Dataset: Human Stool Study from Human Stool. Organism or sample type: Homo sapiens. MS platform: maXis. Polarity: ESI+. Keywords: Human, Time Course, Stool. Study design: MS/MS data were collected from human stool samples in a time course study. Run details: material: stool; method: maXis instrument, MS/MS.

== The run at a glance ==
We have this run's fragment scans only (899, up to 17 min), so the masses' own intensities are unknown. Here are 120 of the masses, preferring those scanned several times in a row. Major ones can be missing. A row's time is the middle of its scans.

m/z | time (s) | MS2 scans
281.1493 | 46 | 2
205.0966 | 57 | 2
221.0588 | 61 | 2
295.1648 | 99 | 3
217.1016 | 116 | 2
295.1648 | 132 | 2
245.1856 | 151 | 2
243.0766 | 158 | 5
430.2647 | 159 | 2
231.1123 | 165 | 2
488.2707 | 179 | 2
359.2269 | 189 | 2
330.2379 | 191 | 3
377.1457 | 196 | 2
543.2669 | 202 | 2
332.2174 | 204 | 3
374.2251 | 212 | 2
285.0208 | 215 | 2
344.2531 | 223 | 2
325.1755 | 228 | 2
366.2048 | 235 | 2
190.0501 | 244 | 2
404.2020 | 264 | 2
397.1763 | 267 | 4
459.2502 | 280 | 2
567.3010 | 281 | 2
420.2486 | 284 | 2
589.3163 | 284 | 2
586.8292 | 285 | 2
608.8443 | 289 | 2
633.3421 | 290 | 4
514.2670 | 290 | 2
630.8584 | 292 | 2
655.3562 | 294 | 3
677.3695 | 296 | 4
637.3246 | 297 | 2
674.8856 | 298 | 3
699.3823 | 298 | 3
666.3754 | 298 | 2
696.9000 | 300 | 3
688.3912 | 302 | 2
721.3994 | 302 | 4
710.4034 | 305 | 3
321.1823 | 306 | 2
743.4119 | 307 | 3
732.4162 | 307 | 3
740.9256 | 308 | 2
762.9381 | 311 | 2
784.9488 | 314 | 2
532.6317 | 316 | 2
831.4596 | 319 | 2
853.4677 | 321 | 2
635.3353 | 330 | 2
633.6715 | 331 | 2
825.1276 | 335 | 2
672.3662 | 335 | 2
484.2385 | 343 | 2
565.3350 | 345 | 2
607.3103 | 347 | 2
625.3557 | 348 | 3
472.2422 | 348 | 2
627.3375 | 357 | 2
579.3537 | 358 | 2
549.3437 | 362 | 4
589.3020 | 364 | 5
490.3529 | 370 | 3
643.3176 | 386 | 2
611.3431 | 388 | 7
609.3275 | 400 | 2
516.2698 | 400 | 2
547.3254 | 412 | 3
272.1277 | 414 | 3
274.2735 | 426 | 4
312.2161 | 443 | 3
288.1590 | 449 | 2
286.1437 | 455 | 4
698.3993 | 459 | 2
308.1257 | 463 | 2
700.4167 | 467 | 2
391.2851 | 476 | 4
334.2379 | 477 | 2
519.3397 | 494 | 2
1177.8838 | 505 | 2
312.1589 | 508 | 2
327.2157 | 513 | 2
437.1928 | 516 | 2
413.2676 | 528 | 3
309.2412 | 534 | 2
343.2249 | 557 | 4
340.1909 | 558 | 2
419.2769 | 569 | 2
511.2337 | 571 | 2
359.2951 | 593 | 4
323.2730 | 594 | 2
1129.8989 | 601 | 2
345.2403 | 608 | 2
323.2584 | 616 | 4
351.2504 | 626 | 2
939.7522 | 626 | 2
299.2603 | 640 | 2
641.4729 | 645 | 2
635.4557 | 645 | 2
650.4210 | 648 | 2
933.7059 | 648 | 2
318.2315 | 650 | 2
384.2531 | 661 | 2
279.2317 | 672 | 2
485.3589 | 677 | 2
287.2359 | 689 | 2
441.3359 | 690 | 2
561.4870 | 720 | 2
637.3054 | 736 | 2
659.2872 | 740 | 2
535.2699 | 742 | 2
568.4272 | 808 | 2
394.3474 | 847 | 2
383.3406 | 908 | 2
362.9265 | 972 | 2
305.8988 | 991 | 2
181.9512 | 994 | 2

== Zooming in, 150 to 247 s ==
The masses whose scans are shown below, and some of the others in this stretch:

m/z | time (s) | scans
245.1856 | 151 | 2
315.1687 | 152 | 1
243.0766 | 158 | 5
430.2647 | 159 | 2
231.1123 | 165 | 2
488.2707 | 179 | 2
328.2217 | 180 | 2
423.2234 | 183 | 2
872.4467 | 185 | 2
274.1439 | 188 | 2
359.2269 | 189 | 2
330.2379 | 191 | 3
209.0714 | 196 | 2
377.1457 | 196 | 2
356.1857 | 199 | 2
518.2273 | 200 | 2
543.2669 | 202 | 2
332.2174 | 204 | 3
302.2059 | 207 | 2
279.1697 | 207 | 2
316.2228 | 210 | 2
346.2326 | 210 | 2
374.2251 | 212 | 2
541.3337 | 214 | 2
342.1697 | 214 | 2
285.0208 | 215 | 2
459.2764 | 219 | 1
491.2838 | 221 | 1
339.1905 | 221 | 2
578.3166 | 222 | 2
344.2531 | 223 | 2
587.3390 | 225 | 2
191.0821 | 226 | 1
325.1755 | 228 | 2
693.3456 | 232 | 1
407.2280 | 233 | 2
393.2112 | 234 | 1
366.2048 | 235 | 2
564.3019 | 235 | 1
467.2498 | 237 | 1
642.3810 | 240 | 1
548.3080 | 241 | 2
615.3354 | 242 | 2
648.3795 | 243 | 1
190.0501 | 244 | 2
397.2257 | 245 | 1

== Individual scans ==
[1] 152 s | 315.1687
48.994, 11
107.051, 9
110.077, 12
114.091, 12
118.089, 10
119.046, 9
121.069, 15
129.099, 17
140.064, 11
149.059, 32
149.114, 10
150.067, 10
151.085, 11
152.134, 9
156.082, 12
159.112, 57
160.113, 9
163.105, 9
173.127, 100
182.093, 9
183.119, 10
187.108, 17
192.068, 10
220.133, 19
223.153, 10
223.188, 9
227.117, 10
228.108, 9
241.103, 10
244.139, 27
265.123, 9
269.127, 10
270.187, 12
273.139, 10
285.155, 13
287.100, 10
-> Neutral losses: C2H6O to 269.127.

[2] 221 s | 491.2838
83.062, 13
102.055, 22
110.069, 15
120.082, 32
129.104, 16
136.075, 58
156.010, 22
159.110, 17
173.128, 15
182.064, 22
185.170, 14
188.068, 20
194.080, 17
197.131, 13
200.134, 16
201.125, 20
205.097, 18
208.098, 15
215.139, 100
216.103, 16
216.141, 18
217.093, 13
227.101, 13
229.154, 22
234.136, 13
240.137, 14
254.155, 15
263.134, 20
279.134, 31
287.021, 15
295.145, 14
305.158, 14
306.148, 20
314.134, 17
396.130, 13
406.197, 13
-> Fragments with one fitting formula: 120.082 C8H10N+, 102.055 C4H8NO2+. Commonly read as 120.082 (phenylalanine immonium), though other structures fit.

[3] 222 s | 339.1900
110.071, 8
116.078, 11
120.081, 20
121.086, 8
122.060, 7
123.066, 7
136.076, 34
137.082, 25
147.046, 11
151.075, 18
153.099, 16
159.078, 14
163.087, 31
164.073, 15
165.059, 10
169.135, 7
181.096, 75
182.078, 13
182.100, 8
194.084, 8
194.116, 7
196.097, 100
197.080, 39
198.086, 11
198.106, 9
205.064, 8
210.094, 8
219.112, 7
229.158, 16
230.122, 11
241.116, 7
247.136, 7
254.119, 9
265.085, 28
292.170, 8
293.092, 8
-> Fragments with one fitting formula: 120.081 C8H10N+. Commonly read as 120.081 (phenylalanine immonium), though other structures fit. Tentative formulas, best first: C17H27N2O5+ 0.11.

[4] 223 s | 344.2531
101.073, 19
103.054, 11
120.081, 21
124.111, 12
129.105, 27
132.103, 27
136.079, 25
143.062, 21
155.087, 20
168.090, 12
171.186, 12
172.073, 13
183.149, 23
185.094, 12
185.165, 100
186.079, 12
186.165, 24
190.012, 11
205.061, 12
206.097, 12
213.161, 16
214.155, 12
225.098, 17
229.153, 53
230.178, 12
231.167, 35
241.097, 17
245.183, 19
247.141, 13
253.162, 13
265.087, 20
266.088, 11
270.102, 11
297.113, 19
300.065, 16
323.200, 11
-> Composition C17H34N3O4+; not identified further. This scan alone may not settle the call.

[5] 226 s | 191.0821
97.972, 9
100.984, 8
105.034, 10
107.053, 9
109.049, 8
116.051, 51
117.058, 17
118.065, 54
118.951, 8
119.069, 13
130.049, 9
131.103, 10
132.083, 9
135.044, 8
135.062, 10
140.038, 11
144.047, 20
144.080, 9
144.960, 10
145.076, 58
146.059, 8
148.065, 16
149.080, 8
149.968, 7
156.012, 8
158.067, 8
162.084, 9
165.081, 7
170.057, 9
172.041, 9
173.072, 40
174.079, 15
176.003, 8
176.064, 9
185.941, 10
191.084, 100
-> Neutral losses: H2O to 173.072, CH2O2 to 145.076, C2H5NO2 to 116.051. Tentative formulas, best first: C10H11N2O2+ 0.92. If right, neutral C10H10N2O2, [M+H]+. Assuming C10H11N2O2+: fragments: 173.072 C10H9N2O+, 146.059 C9H8NO+, 145.076 C9H9N2+, 135.044 C8H7O2+, 118.065 C8H8N+, 116.051 C8H6N+, 105.034 C7H5O+.

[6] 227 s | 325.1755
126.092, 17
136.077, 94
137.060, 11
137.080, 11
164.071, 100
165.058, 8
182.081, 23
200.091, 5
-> Ion formula probably C16H25N2O5+. This spectrum alone may not be enough to confirm it.
Peaks:
  200.091 C9H14NO4+ (C7H11NO lost)
  182.081 C9H12NO3+ (C7H13NO2 lost)
  164.071 C9H10NO2+ (C7H15NO3 lost)
  137.060 C8H9O2+ (C8H16N2O3 lost)
  136.077 C8H10NO+ (C8H15NO4 lost)
  126.092 C7H12NO+ (C9H13NO4 lost)

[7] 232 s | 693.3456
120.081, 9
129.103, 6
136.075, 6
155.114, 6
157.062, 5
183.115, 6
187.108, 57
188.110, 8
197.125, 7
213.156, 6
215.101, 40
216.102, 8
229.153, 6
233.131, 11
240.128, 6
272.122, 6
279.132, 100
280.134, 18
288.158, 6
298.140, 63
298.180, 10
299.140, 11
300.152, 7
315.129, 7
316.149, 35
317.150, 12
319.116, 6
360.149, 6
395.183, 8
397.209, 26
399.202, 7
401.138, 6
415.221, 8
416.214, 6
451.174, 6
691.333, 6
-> Ion C32H49N6O11+, likely [M+H]+ of C32H48N6O11; structure open.
Peaks:
  451.174 C21H27N2O9+
  316.149 C13H22N3O6+
  299.140 C17H19N2O3+
  298.180 C19H24NO2+
  298.140 C13H20N3O5+
  233.131 C18H17+
  215.101 C7H13N5O3+•
  197.125 C5H17N4O4+
  187.108 C8H15N2O3+
  157.062 C6H9N2O3+
  136.075 C8H10NO+
  129.103 C6H13N2O+
  120.081 C8H10N+
Possible structures for C32H48N6O11 [M+H]+ (probability):
  CC(C)C(NC(=O)C(N)CC(=O)O)C(=O)NC(C(=O)NC(C(=O)N1CCCC1C(=O)NC(Cc1ccc(O)cc1)C(=O)O)C(C)C)C(C)O (in silico) (0.20)
  not listed (0.80)

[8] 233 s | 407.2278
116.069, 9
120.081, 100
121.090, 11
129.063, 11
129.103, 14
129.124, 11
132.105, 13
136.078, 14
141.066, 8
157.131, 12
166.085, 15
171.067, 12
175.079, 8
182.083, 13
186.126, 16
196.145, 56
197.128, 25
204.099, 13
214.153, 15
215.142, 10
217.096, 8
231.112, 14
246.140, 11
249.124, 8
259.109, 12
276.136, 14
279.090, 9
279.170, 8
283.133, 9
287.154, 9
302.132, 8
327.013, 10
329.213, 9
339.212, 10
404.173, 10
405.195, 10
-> Ion formula probably C20H31N4O5+.
Peaks:
  283.133 C18H19O3+
  279.170 C15H23N2O3+ (C5H8N2O2 lost)
  259.109 C14H15N2O3+ (C6H16N2O2 lost)
  249.124 C13H17N2O3+ (C7H14N2O2 lost)
  231.112 C13H15N2O2+ (C7H16N2O3 lost)
  217.096 C12H13N2O2+ (C8H18N2O3 lost)
  197.128 C10H17N2O2+
  196.145 C10H18N3O+
  182.083 C9H12NO3+
  171.067 C9H7N4+
  166.085 C9H12NO2+
  141.066 C6H9N2O2+
  129.103 C6H13N2O+
  120.081 C8H10N+
Possible structures for C20H30N4O5 [M+H]+ (probability):
  Phe-Gln-Leu, CC(C)CC(NC(=O)C(CCC(N)=O)NC(=O)C(N)Cc1ccccc1)C(=O)O (0.15)
  Gln-Phe-Leu, CC(C)CC(NC(=O)C(Cc1ccccc1)NC(=O)C(N)CCC(N)=O)C(=O)O (0.12)
  Phe-Gln-Ile, CCC(C)C(NC(=O)C(CCC(N)=O)NC(=O)C(N)Cc1ccccc1)C(=O)O (0.08)
  Gln-Phe-Ile, CCC(C)C(NC(=O)C(Cc1ccccc1)NC(=O)C(N)CCC(N)=O)C(=O)O (0.05)
  not listed (0.60)

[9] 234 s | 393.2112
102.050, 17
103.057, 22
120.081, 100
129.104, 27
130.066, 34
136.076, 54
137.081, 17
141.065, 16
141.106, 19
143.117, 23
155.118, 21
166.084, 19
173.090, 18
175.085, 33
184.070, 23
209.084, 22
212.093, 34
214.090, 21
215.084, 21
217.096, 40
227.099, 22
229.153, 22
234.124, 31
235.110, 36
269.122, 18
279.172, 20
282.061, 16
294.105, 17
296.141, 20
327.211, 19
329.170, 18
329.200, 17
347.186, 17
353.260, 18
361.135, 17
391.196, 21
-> Ion formula probably C19H29N4O5+. This scan alone may not settle the call.
Peaks:
  347.186 C18H25N3O4+•
  296.141 C17H18N3O2+
  279.172 C15H23N2O3+ (C4H6N2O2 lost)
  234.124 C12H16N3O2+ (C7H13NO3 lost)
  229.153 C11H21N2O3+ (C8H8N2O2 lost)
  217.096 C12H13N2O2+ (C7H16N2O3 lost)
  212.093 C10H14NO4+ (C9H15N3O lost)
  209.084 C14H11NO+•
  155.118 C8H15N2O+
  143.117 C7H15N2O+
  141.065 C6H9N2O2+
  136.076 C8H10NO+
  130.066 C9H8N+
  120.081 C8H10N+

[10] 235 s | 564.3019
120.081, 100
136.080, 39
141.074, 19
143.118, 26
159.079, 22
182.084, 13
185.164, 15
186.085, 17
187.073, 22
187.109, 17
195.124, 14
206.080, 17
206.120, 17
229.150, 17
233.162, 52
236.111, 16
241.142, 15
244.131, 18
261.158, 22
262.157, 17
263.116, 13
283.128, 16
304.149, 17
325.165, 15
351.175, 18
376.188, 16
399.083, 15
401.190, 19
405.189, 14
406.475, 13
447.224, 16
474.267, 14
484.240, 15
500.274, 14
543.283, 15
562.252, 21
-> Ion formula probably C27H42N5O8+.
Peaks:
  484.240 C21H34N5O8+ (C6H8 lost)
  474.267 C21H38N4O8+•
  447.224 C22H31N4O6+ (C5H11NO2 lost)
  405.189 C22H29O7+ (C5H13N5O lost)
  401.190 C18H29N2O8+ (C9H13N3 lost)
  376.188 C19H26N3O5+ (C8H16N2O3 lost)
  351.175 C14H27N2O8+
  283.128 C13H19N2O5+
  241.142 C11H19N3O3+•
  233.162 C9H21N4O3+
  187.109 C8H15N2O3+
  187.073 C7H11N2O4+
  185.164 C10H21N2O+
  182.084 C12H10N2+•
  159.079 C9H9N3+•
  143.118 C7H15N2O+
  120.081 C8H10N+

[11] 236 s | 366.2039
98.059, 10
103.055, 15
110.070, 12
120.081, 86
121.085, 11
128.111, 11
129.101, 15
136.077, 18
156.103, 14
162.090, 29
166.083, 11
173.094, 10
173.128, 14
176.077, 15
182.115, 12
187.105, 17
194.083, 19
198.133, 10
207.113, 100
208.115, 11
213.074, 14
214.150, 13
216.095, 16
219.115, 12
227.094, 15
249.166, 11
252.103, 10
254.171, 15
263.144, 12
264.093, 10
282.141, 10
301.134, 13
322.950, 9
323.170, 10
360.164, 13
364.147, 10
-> Ion C18H28N3O5+, likely [M+H]+ of C18H27N3O5; structure open. This scan alone may not settle the call.
Peaks:
  252.103 C16H14NO2+
  216.095 C17H12+•
  213.074 C8H11N3O4+•
  207.113 C11H15N2O2+ (C7H13NO3 lost)
  194.083 C13H10N2+•
  182.115 C5H16N3O4+ (C13H12O lost)
  173.128 C8H17N2O2+ (C10H11NO3 lost)
  173.094 C10H11N3+•
  166.083 C4H12N3O4+
  156.103 C8H14NO2+
  136.077 C8H10NO+
  120.081 C8H10N+
  103.055 C8H7+
  98.059 C5H8NO+
Possible structures for C18H27N3O5 [M+H]+ (probability):
  Ser-Phe-Leu, CC(C)CC(NC(=O)C(Cc1ccccc1)NC(=O)C(N)CO)C(=O)O (0.18)
  Ser-Phe-Ile, CCC(C)C(NC(=O)C(Cc1ccccc1)NC(=O)C(N)CO)C(=O)O (0.12)
  not listed (0.70)

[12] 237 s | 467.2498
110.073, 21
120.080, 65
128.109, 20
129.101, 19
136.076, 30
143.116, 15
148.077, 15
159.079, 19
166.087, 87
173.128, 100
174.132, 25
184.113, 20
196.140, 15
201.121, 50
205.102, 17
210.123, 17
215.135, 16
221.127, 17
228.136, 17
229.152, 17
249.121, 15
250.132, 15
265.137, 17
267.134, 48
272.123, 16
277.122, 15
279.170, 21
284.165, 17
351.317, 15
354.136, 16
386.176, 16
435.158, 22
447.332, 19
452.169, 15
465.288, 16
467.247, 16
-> Ion C22H35N4O7+, likely [M+H]+ of C22H34N4O7; structure open. Class: Polypeptides. This scan alone may not settle the call.
Peaks:
  467.247 C22H35N4O7+ precursor
  284.165 C18H22NO2+ (C4H13N3O5 lost)
  279.170 C15H23N2O3+ (C7H12N2O4 lost)
  277.122 C19H17O2+
  272.123 C11H18N3O5+ (C11H17NO2 lost)
  267.134 C13H19N2O4+
  250.132 C13H18N2O3+•
  221.127 C12H17N2O2+
  210.123 C10H16N3O2+
  205.102 C16H13+
  184.113 C13H14N+
  173.128 C8H17N2O2+
  166.087 C9H12NO2+
  159.079 C9H9N3+•
  148.077 C9H10NO+
  136.076 C8H10NO+
  129.101 C6H13N2O+
  120.080 C8H10N+

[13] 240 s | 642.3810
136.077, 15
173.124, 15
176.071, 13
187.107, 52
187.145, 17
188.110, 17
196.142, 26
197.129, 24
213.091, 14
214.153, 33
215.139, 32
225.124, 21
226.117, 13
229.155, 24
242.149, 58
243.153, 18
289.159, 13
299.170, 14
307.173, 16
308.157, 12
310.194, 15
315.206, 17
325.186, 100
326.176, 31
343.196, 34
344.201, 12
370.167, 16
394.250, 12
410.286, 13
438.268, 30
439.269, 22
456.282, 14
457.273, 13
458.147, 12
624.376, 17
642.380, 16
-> Ion C29H52N7O9+, likely [M+H]+ of C29H51N7O9; structure open.
Peaks:
  642.380 C29H52N7O9+ precursor
  624.376 C29H50N7O8+ (H2O lost)
  457.273 C26H37N2O5+
  456.282 C21H38N5O6+ (C8H14N2O3 lost)
  370.167 C10H24N7O8+
  326.176 C20H24NO3+
  315.206 C19H27N2O2+
  308.157 C10H22N5O6+
  289.159 C21H21O+
  229.155 C11H21N2O3+
  225.124 C11H17N2O3+
  215.139 C10H19N2O3+
  213.091 C14H13O2+
  197.129 C10H17N2O2+
  196.142 C8H16N6+•
  187.145 C9H19N2O2+
  187.107 C8H15N2O3+
  176.071 C10H10NO2+

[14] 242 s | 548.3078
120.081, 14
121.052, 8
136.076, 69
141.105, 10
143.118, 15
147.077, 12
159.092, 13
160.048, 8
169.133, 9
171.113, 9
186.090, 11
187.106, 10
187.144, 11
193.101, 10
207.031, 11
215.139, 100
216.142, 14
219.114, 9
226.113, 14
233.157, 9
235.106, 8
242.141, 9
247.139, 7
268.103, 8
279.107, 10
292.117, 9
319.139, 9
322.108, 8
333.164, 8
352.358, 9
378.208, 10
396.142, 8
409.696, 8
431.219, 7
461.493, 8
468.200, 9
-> Ion formula probably C27H42N5O7+.
Peaks:
  431.219 C23H31N2O6+ (C4H11N3O lost)
  378.208 C24H28NO3+
  319.139 C15H19N4O4+
  279.107 C12H15N4O4+
  268.103 C10H14N5O4+
  247.139 C9H19N4O4+
  242.141 C13H16N5+
  226.113 C5H16N5O5+
  219.114 C12H15N2O2+
  215.139 C10H19N2O3+
  193.101 C15H13+
  187.144 C9H19N2O2+
  171.113 C8H15N2O2+
  169.133 C9H17N2O+
  159.092 C10H11N2+
  147.077 C5H11N2O3+
  143.118 C7H15N2O+
  136.076 C8H10NO+
  120.081 C8H10N+

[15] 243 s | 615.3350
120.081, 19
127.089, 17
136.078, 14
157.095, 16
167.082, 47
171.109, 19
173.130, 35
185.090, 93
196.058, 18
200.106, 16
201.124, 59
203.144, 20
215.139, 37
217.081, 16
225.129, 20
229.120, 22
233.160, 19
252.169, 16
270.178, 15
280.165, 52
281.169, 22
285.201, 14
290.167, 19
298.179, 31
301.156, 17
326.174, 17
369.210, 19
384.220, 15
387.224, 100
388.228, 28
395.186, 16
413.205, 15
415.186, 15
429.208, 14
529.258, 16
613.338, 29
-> Ion C27H47N6O10+, likely [M+H]+ of C27H46N6O10; structure open. Class: Polypeptides. This scan alone may not settle the call.
Peaks:
  529.258 C22H37N6O9+ (C5H10O lost)
  429.208 C17H29N6O7+ (C10H18O3 lost)
  415.186 C19H29NO9+•
  413.205 C18H29N4O7+
  384.220 C16H34NO9+
  326.174 C20H24NO3+
  301.156 C17H21N2O3+
  280.165 C14H22N3O3+
  270.178 C8H24N5O5+
  233.160 C9H21N4O3+
  229.120 C11H13N6+
  215.139 C10H19N2O3+
  203.144 C14H19O+
  201.124 C9H17N2O3+
  185.090 C6H11N5O2+•
  173.130 C8H17N2O2+
  167.082 C8H11N2O2+
  120.081 C8H10N+

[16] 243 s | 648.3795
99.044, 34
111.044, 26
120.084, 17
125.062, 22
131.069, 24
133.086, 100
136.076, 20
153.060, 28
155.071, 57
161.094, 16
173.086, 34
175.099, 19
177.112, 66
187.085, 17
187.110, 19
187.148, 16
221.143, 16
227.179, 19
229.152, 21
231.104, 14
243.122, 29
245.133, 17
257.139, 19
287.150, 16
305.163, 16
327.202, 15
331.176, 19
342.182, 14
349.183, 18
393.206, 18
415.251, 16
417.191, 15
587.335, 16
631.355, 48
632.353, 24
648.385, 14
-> Ion formula probably C28H58NO15+. This scan alone may not settle the call.
Peaks:
  648.385 C28H58NO15+ precursor
  632.353 C27H54NO15+ (CH4 lost)
  631.355 C28H55O15+ (NH3 lost)
  349.183 C26H23N+•
  342.182 C21H26O4+•
  331.176 C16H27O7+
  327.202 C14H31O8+
  305.163 C17H23NO4+•
  287.150 C14H23O6+
  257.139 C13H21O5+
  245.133 C19H17+
  243.122 C12H19O5+
  231.104 C17H13N+•
  227.179 C17H23+
  221.143 C13H19NO2+•
  187.148 C14H19+
  187.110 C13H15O+
  177.112 C8H17O4+
  175.099 C11H13NO+•
  155.071 C8H11O3+
  133.086 C6H13O3+
  131.069 C6H11O3+
  111.044 C6H7O2+
  99.044 C5H7O2+

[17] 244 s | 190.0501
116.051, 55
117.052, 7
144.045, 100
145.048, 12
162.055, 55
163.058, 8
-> [M+H]+, C10H7NO3, O=C(O)c1cc(O)c2ccccc2n1, Kynurenic acid [level 2]. Compound class: Organoheterocyclic compounds / Quinolines and derivatives.
Peaks:
  162.055 C9H8NO2+ (CO lost)
  144.045 C9H6NO+ (CH2O2 lost)
  116.051 C8H6N+ (C2H2O3 lost)

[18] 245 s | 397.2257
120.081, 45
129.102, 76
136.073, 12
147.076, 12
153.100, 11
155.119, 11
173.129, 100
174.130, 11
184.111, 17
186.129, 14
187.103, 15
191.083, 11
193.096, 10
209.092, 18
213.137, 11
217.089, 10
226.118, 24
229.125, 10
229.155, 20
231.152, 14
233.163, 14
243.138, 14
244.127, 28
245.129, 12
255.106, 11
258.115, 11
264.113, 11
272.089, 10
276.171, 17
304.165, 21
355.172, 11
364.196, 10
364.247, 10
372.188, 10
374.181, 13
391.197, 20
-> Fragments with one fitting formula: 155.119 C8H15N2O+, 120.081 C8H10N+. Commonly read as 120.081 (phenylalanine immonium), though other structures fit.

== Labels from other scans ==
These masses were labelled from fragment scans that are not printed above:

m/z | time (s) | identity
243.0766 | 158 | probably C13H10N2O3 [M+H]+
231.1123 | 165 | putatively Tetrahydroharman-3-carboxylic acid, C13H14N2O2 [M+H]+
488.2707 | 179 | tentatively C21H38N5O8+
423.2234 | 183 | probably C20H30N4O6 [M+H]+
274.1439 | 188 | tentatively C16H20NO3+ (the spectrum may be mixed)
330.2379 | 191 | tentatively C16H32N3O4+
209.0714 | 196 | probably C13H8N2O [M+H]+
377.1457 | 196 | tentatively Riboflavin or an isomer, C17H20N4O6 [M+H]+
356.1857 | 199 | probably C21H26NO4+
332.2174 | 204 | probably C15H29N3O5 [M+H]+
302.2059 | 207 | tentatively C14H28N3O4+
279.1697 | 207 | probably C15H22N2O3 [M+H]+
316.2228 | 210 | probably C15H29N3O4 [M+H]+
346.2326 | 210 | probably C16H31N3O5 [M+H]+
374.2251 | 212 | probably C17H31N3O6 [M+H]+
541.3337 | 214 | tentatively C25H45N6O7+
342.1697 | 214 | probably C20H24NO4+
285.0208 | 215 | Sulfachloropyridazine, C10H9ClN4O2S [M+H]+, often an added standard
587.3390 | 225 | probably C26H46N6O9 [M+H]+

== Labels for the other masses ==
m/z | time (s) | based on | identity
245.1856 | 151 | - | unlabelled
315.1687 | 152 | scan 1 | unlabelled
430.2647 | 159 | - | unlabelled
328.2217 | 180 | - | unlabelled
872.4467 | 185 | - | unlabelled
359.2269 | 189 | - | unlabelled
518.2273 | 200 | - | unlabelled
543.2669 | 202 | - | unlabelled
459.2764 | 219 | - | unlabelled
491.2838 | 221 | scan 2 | unlabelled
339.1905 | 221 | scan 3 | unlabelled
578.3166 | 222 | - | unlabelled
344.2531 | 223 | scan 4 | probably C17H34N3O4+
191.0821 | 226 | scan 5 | unlabelled
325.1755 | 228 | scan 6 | tentatively C16H25N2O5+
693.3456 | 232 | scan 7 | probably C32H48N6O11 [M+H]+
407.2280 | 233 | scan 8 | tentatively C20H31N4O5+
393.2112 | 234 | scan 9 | tentatively C19H29N4O5+
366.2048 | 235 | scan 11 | probably C18H27N3O5 [M+H]+
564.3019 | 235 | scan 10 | tentatively C27H42N5O8+
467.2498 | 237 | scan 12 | probably C22H34N4O7 [M+H]+
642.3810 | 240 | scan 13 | probably C29H51N7O9 [M+H]+
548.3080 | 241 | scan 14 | tentatively C27H42N5O7+
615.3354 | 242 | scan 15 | probably C27H46N6O10 [M+H]+
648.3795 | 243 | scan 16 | tentatively C28H58NO15+
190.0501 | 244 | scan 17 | putatively Kynurenic acid, C10H7NO3 [M+H]+
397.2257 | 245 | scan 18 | unlabelled